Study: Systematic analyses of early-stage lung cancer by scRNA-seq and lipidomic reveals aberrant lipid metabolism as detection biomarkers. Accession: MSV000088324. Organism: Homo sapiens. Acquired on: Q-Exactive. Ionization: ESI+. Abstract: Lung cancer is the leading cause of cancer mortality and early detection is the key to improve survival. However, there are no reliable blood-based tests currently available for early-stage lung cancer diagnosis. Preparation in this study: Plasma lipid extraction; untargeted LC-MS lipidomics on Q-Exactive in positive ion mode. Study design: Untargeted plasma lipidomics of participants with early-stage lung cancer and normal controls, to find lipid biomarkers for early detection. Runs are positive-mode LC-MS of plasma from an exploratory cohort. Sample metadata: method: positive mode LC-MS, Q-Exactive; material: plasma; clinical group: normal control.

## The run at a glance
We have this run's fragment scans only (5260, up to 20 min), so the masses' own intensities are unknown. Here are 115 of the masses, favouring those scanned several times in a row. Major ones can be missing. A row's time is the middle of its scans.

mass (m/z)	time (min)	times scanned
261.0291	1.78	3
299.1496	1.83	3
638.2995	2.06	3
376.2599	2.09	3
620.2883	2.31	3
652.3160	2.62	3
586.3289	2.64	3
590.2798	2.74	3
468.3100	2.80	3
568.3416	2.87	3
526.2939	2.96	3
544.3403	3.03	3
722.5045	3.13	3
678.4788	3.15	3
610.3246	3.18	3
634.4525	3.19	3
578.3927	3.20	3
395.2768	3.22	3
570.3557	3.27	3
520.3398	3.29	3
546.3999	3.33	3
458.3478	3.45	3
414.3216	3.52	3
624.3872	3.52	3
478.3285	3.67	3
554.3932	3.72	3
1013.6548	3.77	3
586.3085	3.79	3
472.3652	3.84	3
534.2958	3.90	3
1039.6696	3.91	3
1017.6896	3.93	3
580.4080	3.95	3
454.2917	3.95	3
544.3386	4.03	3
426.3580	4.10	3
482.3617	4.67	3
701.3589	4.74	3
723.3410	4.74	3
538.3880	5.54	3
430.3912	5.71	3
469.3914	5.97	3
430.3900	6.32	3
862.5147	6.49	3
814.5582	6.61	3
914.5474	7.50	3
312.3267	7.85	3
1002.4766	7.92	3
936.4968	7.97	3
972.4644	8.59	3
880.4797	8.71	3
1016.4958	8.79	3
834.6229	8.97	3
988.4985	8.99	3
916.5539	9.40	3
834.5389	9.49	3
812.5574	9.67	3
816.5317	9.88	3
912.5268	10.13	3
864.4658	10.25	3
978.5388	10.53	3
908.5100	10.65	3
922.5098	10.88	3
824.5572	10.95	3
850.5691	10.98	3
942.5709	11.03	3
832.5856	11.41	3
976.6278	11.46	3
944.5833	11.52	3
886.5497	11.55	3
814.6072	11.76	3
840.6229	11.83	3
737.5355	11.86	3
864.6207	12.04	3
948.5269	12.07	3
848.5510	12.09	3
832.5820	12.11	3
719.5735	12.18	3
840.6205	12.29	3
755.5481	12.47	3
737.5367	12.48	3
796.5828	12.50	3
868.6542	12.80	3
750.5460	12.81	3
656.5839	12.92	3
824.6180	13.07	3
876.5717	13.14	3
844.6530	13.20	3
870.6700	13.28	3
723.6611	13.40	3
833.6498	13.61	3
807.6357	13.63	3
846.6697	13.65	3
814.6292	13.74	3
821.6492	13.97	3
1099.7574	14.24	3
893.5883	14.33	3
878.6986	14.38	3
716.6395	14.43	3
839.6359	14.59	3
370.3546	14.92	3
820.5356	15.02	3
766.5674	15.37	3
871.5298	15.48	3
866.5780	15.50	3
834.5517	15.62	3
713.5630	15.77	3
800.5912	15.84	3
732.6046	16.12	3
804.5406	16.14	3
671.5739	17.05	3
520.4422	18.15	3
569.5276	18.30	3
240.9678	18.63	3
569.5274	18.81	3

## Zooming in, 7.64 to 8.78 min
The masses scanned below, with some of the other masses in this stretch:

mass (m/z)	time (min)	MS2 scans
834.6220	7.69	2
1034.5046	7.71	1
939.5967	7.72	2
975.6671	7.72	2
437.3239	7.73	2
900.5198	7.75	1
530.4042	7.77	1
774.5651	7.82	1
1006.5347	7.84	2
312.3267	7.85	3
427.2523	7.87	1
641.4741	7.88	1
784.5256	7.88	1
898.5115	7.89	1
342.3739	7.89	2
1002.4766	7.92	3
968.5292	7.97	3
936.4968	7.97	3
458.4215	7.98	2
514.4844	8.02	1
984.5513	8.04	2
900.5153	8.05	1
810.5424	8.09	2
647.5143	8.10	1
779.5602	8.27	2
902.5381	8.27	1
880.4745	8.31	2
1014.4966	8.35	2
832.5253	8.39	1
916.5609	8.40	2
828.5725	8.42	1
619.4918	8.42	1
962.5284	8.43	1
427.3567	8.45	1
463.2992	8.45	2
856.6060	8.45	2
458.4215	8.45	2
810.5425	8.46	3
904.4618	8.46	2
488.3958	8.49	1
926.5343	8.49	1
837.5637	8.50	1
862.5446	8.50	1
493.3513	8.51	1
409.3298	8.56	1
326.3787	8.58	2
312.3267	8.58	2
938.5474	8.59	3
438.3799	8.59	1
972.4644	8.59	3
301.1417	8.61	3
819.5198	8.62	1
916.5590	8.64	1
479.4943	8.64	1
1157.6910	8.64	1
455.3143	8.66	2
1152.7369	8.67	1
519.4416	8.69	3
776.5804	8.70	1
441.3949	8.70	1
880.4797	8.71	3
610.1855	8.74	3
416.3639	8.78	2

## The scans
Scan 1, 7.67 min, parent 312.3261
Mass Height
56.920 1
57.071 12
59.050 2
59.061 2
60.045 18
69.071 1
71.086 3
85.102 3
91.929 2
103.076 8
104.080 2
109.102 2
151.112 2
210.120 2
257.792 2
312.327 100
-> [M+H]+ of C20H41NO; a weak lead is N-octadecylacetamide, CCCCCCCCCCCCCCCCCCNC(C)=O or something close to it. (p = 0.51).
Peaks: m/z 312.327 precursor | m/z 109.102 C8H13+ | m/z 85.102 C6H13+ | m/z 71.086 C5H11+ | m/z 69.071 C5H9+ | m/z 60.045 C2H6NO+ | m/z 59.050 C3H7O+ | m/z 57.071 C4H9+
Ranked candidates for C20H41NO [M+H]+: N-octadecylacetamide, CCCCCCCCCCCCCCCCCCNC(C)=O (0.39) | not listed (0.61)

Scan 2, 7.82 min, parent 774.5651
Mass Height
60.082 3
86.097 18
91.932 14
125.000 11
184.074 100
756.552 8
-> Likely formula C42H80NO9P ([M+H]+, ion C42H81NO9P+). (p = 0.85). Likely class: Glycerophospholipids.
Peaks: m/z 125.000 C2H6O4P+ | m/z 86.097 C5H12N+

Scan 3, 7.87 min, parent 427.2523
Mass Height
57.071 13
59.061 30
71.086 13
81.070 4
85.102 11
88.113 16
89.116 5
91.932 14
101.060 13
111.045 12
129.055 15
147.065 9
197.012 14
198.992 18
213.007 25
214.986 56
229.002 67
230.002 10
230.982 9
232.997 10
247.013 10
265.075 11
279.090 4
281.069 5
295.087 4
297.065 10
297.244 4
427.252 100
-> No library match. Formula: undetermined. Fragments with one fitting formula: 88.113 C5H14N+, 85.102 C6H13+, 81.070 C6H9+, 71.086 C5H11+, 59.061 C2H7N2+, 57.071 C4H9+.

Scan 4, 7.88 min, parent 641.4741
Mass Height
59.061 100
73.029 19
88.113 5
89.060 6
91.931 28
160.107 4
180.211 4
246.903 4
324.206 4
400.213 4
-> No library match. Formula: undetermined. Fragments with one fitting formula: 89.060 C4H9O2+, 73.029 C3H5O2+, 59.061 C2H7N2+.

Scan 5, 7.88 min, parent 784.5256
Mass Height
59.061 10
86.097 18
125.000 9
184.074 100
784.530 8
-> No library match. Formula: undetermined. Fragments with one fitting formula: 86.097 C5H12N+, 59.061 C2H7N2+.

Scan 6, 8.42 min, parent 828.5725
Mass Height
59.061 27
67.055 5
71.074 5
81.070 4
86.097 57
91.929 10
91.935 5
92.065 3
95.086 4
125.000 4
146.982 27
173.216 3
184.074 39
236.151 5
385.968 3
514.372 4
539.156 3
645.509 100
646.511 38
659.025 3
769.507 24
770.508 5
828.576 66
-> Tentatively the lipid PC 35:1;O2 (C43H84NO10P, [M+Na]+). (p = 0.58).
Peaks: m/z 828.576 precursor | m/z 769.507 C40H75NaO10P+ (loss of C3H9N) | m/z 236.151 C10H22NO5+ | m/z 146.982 C2H5NaO4P+ | m/z 86.097 C5H12N+ | m/z 67.055 C5H7+

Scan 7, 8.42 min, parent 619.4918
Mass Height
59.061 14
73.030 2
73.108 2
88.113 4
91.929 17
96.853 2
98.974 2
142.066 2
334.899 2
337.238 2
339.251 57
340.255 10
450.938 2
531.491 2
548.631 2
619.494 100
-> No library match. Formula: undetermined. Fragments with one fitting formula: 88.113 C5H14N+, 59.061 C2H7N2+.

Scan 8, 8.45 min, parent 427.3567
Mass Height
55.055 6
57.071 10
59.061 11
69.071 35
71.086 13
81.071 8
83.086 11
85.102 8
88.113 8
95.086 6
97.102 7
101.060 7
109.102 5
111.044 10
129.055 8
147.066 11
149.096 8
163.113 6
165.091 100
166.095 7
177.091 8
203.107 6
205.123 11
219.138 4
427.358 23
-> [M+H]+ of C29H46O2; a weak lead is CC(C)=CCCC(C)=CCCC(C)CCCC1(C)CCc2c(C)c(O)c(C)c(C)c2O1 or something close to it. (p = 0.51). Likely class: Prenol lipids.
Peaks: m/z 427.358 precursor | m/z 205.123 C13H17O2+ | m/z 203.107 C13H15O2+ | m/z 177.091 C11H13O2+ | m/z 165.091 C10H13O2+ | m/z 163.113 C11H15O+ | m/z 149.096 C10H13O+ | m/z 111.044 C6H7O2+ | m/z 109.102 C8H13+ | m/z 101.060 C5H9O2+ | m/z 97.102 C7H13+ | m/z 95.086 C7H11+ | m/z 85.102 C6H13+ | m/z 83.086 C6H11+ | m/z 81.071 C6H9+ | m/z 71.086 C5H11+ | m/z 69.071 C5H9+ | m/z 57.071 C4H9+ | m/z 55.055 C4H7+
Ranked candidates for C29H46O2 [M+H]+: CC(C)=CCCC(C)=CCCC(C)CCCC1(C)CCc2c(C)c(O)c(C)c(C)c2O1 (0.29) | not listed (0.71)

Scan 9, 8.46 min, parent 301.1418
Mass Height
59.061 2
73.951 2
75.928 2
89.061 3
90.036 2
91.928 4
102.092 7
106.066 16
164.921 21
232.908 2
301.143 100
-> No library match. Formula: undetermined. Fragments with one fitting formula: 106.066 C7H8N+, 89.061 C4H9O2+, 59.061 C2H7N2+. Often a marker: 89.061 (polyethylene glycol unit); isomers are possible.

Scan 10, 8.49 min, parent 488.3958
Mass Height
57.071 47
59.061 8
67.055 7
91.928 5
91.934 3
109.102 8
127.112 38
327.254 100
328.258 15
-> Tentative composition C27H54NO6+.
Peaks: m/z 327.254 C19H35O4+ | m/z 127.112 C8H15O+ | m/z 109.102 C8H13+ | m/z 67.055 C5H7+ | m/z 57.071 C4H9+

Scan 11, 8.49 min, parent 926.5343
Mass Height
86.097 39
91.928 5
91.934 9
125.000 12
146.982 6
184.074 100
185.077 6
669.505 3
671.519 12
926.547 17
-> Tentative composition C50H82KNO10P+. (p = 0.50).
Peaks: m/z 926.547 precursor | m/z 86.097 C5H12N+

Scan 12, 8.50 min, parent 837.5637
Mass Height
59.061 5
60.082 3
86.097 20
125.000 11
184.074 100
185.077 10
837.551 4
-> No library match. Formula: undetermined. Fragments with one fitting formula: 86.097 C5H12N+, 59.061 C2H7N2+.

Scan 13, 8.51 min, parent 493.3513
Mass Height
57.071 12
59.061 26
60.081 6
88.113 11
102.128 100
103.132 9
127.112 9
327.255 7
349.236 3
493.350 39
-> Composition C27H50NaO6+; not identified further. Some main peaks are unassigned, so the spectrum may be mixed.

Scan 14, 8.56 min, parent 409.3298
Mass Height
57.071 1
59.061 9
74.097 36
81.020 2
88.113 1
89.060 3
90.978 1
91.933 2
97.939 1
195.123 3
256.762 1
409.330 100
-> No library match. Formula: undetermined. Fragments with one fitting formula: 89.060 C4H9O2+, 74.097 C4H12N+, 59.061 C2H7N2+.

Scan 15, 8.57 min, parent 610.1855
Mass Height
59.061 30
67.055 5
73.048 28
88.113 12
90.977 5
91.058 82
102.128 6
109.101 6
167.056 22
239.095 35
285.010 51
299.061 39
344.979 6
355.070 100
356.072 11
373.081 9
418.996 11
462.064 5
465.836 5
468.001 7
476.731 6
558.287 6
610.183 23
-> Likely siloxane background ion. (p = 0.95)

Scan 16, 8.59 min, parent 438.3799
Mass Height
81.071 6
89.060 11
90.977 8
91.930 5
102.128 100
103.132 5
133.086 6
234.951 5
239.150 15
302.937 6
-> Tentative composition C23H52NO6+. (p = 0.76). Likely class: Organooxygen compounds.
Peaks: m/z 239.150 C10H23O6+ | m/z 81.071 C6H9+

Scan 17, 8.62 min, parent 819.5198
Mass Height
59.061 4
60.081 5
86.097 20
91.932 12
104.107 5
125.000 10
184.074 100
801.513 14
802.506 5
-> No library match. Formula: undetermined. Precursor loses H2O to 801.513. Fragments with one fitting formula: 86.097 C5H12N+, 60.081 C3H10N+.

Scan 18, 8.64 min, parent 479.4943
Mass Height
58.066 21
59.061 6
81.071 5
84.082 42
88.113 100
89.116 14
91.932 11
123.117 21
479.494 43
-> Tentative composition C31H63N2O+. (p = 0.80).
Peaks: m/z 479.494 precursor | m/z 123.117 C9H15+ | m/z 88.113 C5H14N+ | m/z 84.082 C5H10N+ | m/z 81.071 C6H9+ | m/z 59.061 C2H7N2+ | m/z 58.066 C3H8N+

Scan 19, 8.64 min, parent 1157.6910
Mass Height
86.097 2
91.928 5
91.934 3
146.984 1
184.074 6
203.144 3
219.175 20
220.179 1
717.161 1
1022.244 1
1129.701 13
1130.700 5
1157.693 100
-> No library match. Formula: undetermined. Precursor loses CO to 1129.701. Fragments with one fitting formula: 86.097 C5H12N+.

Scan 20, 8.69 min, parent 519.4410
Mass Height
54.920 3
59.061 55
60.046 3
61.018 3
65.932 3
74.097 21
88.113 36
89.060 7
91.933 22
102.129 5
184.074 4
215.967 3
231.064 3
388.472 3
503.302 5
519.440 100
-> Tentative composition C31H60NaO4+. Another ion of the same compound would help confirm this. Some main peaks are unassigned, so the spectrum may be mixed.

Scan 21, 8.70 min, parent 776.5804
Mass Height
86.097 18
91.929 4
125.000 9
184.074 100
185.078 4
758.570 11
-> Likely formula C42H82NO9P ([M+H]+, ion C42H83NO9P+). (p = 0.83). Likely class: Glycerophospholipids.
Peaks: m/z 758.570 C42H81NO8P+ (loss of H2O) | m/z 125.000 C2H6O4P+ | m/z 86.097 C5H12N+

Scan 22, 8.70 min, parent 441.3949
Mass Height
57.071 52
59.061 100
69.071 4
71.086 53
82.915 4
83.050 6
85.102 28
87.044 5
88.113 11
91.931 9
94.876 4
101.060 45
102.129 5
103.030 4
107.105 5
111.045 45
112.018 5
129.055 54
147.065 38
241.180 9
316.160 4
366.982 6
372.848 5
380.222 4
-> Likely formula C27H52O4 ([M+H]+, ion C27H53O4+). (p = 0.90). Likely class: Fatty Acyls.
Peaks: m/z 241.180 C14H25O3+ | m/z 147.065 C6H11O4+ | m/z 129.055 C6H9O3+ | m/z 111.045 C6H7O2+ | m/z 101.060 C5H9O2+ | m/z 87.044 C4H7O2+ | m/z 85.102 C6H13+ | m/z 83.050 C5H7O+ | m/z 71.086 C5H11+ | m/z 69.071 C5H9+ | m/z 57.071 C4H9+
Ranked candidates for C27H52O4 [M+H]+: CCCCCCCCCCCCCOC(=O)CCCCC(=O)OCCCCCCCC (in silico) (0.14) | not listed (0.86)

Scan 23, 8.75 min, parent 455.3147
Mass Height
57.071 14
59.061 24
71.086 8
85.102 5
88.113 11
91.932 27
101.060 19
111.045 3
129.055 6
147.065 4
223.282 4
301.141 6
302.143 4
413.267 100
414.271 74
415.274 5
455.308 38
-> Tentative composition C27H44NaO4+.

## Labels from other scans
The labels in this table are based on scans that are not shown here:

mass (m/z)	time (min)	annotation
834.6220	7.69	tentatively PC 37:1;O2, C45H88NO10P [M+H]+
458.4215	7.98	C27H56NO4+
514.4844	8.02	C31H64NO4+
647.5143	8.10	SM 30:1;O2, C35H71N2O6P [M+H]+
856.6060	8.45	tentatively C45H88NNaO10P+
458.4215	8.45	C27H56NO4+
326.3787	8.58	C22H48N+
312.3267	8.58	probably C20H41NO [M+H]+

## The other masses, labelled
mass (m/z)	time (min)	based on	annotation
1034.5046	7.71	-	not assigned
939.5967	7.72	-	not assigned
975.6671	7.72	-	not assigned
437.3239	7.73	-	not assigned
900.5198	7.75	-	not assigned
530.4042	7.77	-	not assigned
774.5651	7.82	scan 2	probably C42H80NO9P [M+H]+
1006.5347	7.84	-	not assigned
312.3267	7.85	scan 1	tentatively N-octadecylacetamide or an isomer, C20H41NO [M+H]+
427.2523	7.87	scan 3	not assigned
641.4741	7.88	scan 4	not assigned
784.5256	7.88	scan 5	not assigned
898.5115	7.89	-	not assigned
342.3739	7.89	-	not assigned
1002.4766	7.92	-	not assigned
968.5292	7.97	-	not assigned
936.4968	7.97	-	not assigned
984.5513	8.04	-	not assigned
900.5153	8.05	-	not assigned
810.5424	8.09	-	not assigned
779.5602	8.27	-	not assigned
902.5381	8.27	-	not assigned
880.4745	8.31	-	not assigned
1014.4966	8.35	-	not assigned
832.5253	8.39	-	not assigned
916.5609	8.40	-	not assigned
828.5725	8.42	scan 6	tentatively PC 35:1;O2, C43H84NO10P [M+Na]+
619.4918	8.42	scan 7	not assigned
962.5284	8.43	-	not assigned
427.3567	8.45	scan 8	tentatively CC(C)=CCCC(C)=CCCC(C)CCCC1(C)CCc2c(C)c(O)c(C)c(C)c2O1 or an isomer, C29H46O2 [M+H]+
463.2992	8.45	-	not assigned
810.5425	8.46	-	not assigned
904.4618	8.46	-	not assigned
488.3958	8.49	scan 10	tentatively C27H54NO6+
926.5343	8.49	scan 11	tentatively C50H82KNO10P+
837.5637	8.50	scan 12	not assigned
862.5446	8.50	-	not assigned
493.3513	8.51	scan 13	probably C27H50NaO6+ (the spectrum may be mixed)
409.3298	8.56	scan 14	not assigned
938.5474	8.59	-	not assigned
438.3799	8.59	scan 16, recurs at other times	tentatively C23H52NO6+ (perhaps background, or a peak's tail)
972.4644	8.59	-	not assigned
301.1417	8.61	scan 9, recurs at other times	not assigned (perhaps background, or a peak's tail)
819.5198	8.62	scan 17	not assigned
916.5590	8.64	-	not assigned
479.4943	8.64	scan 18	tentatively C31H63N2O+
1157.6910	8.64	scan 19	not assigned
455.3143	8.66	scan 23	tentatively C27H44NaO4+
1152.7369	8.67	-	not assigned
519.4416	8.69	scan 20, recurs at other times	tentatively C31H60NaO4+ (the spectrum may be mixed) (perhaps background, or a peak's tail)
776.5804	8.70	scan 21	probably C42H82NO9P [M+H]+
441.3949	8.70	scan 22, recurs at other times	probably C27H52O4 [M+H]+ (perhaps background, or a peak's tail)
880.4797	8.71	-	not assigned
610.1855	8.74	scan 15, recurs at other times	probably a siloxane background ion (perhaps background, or a peak's tail)
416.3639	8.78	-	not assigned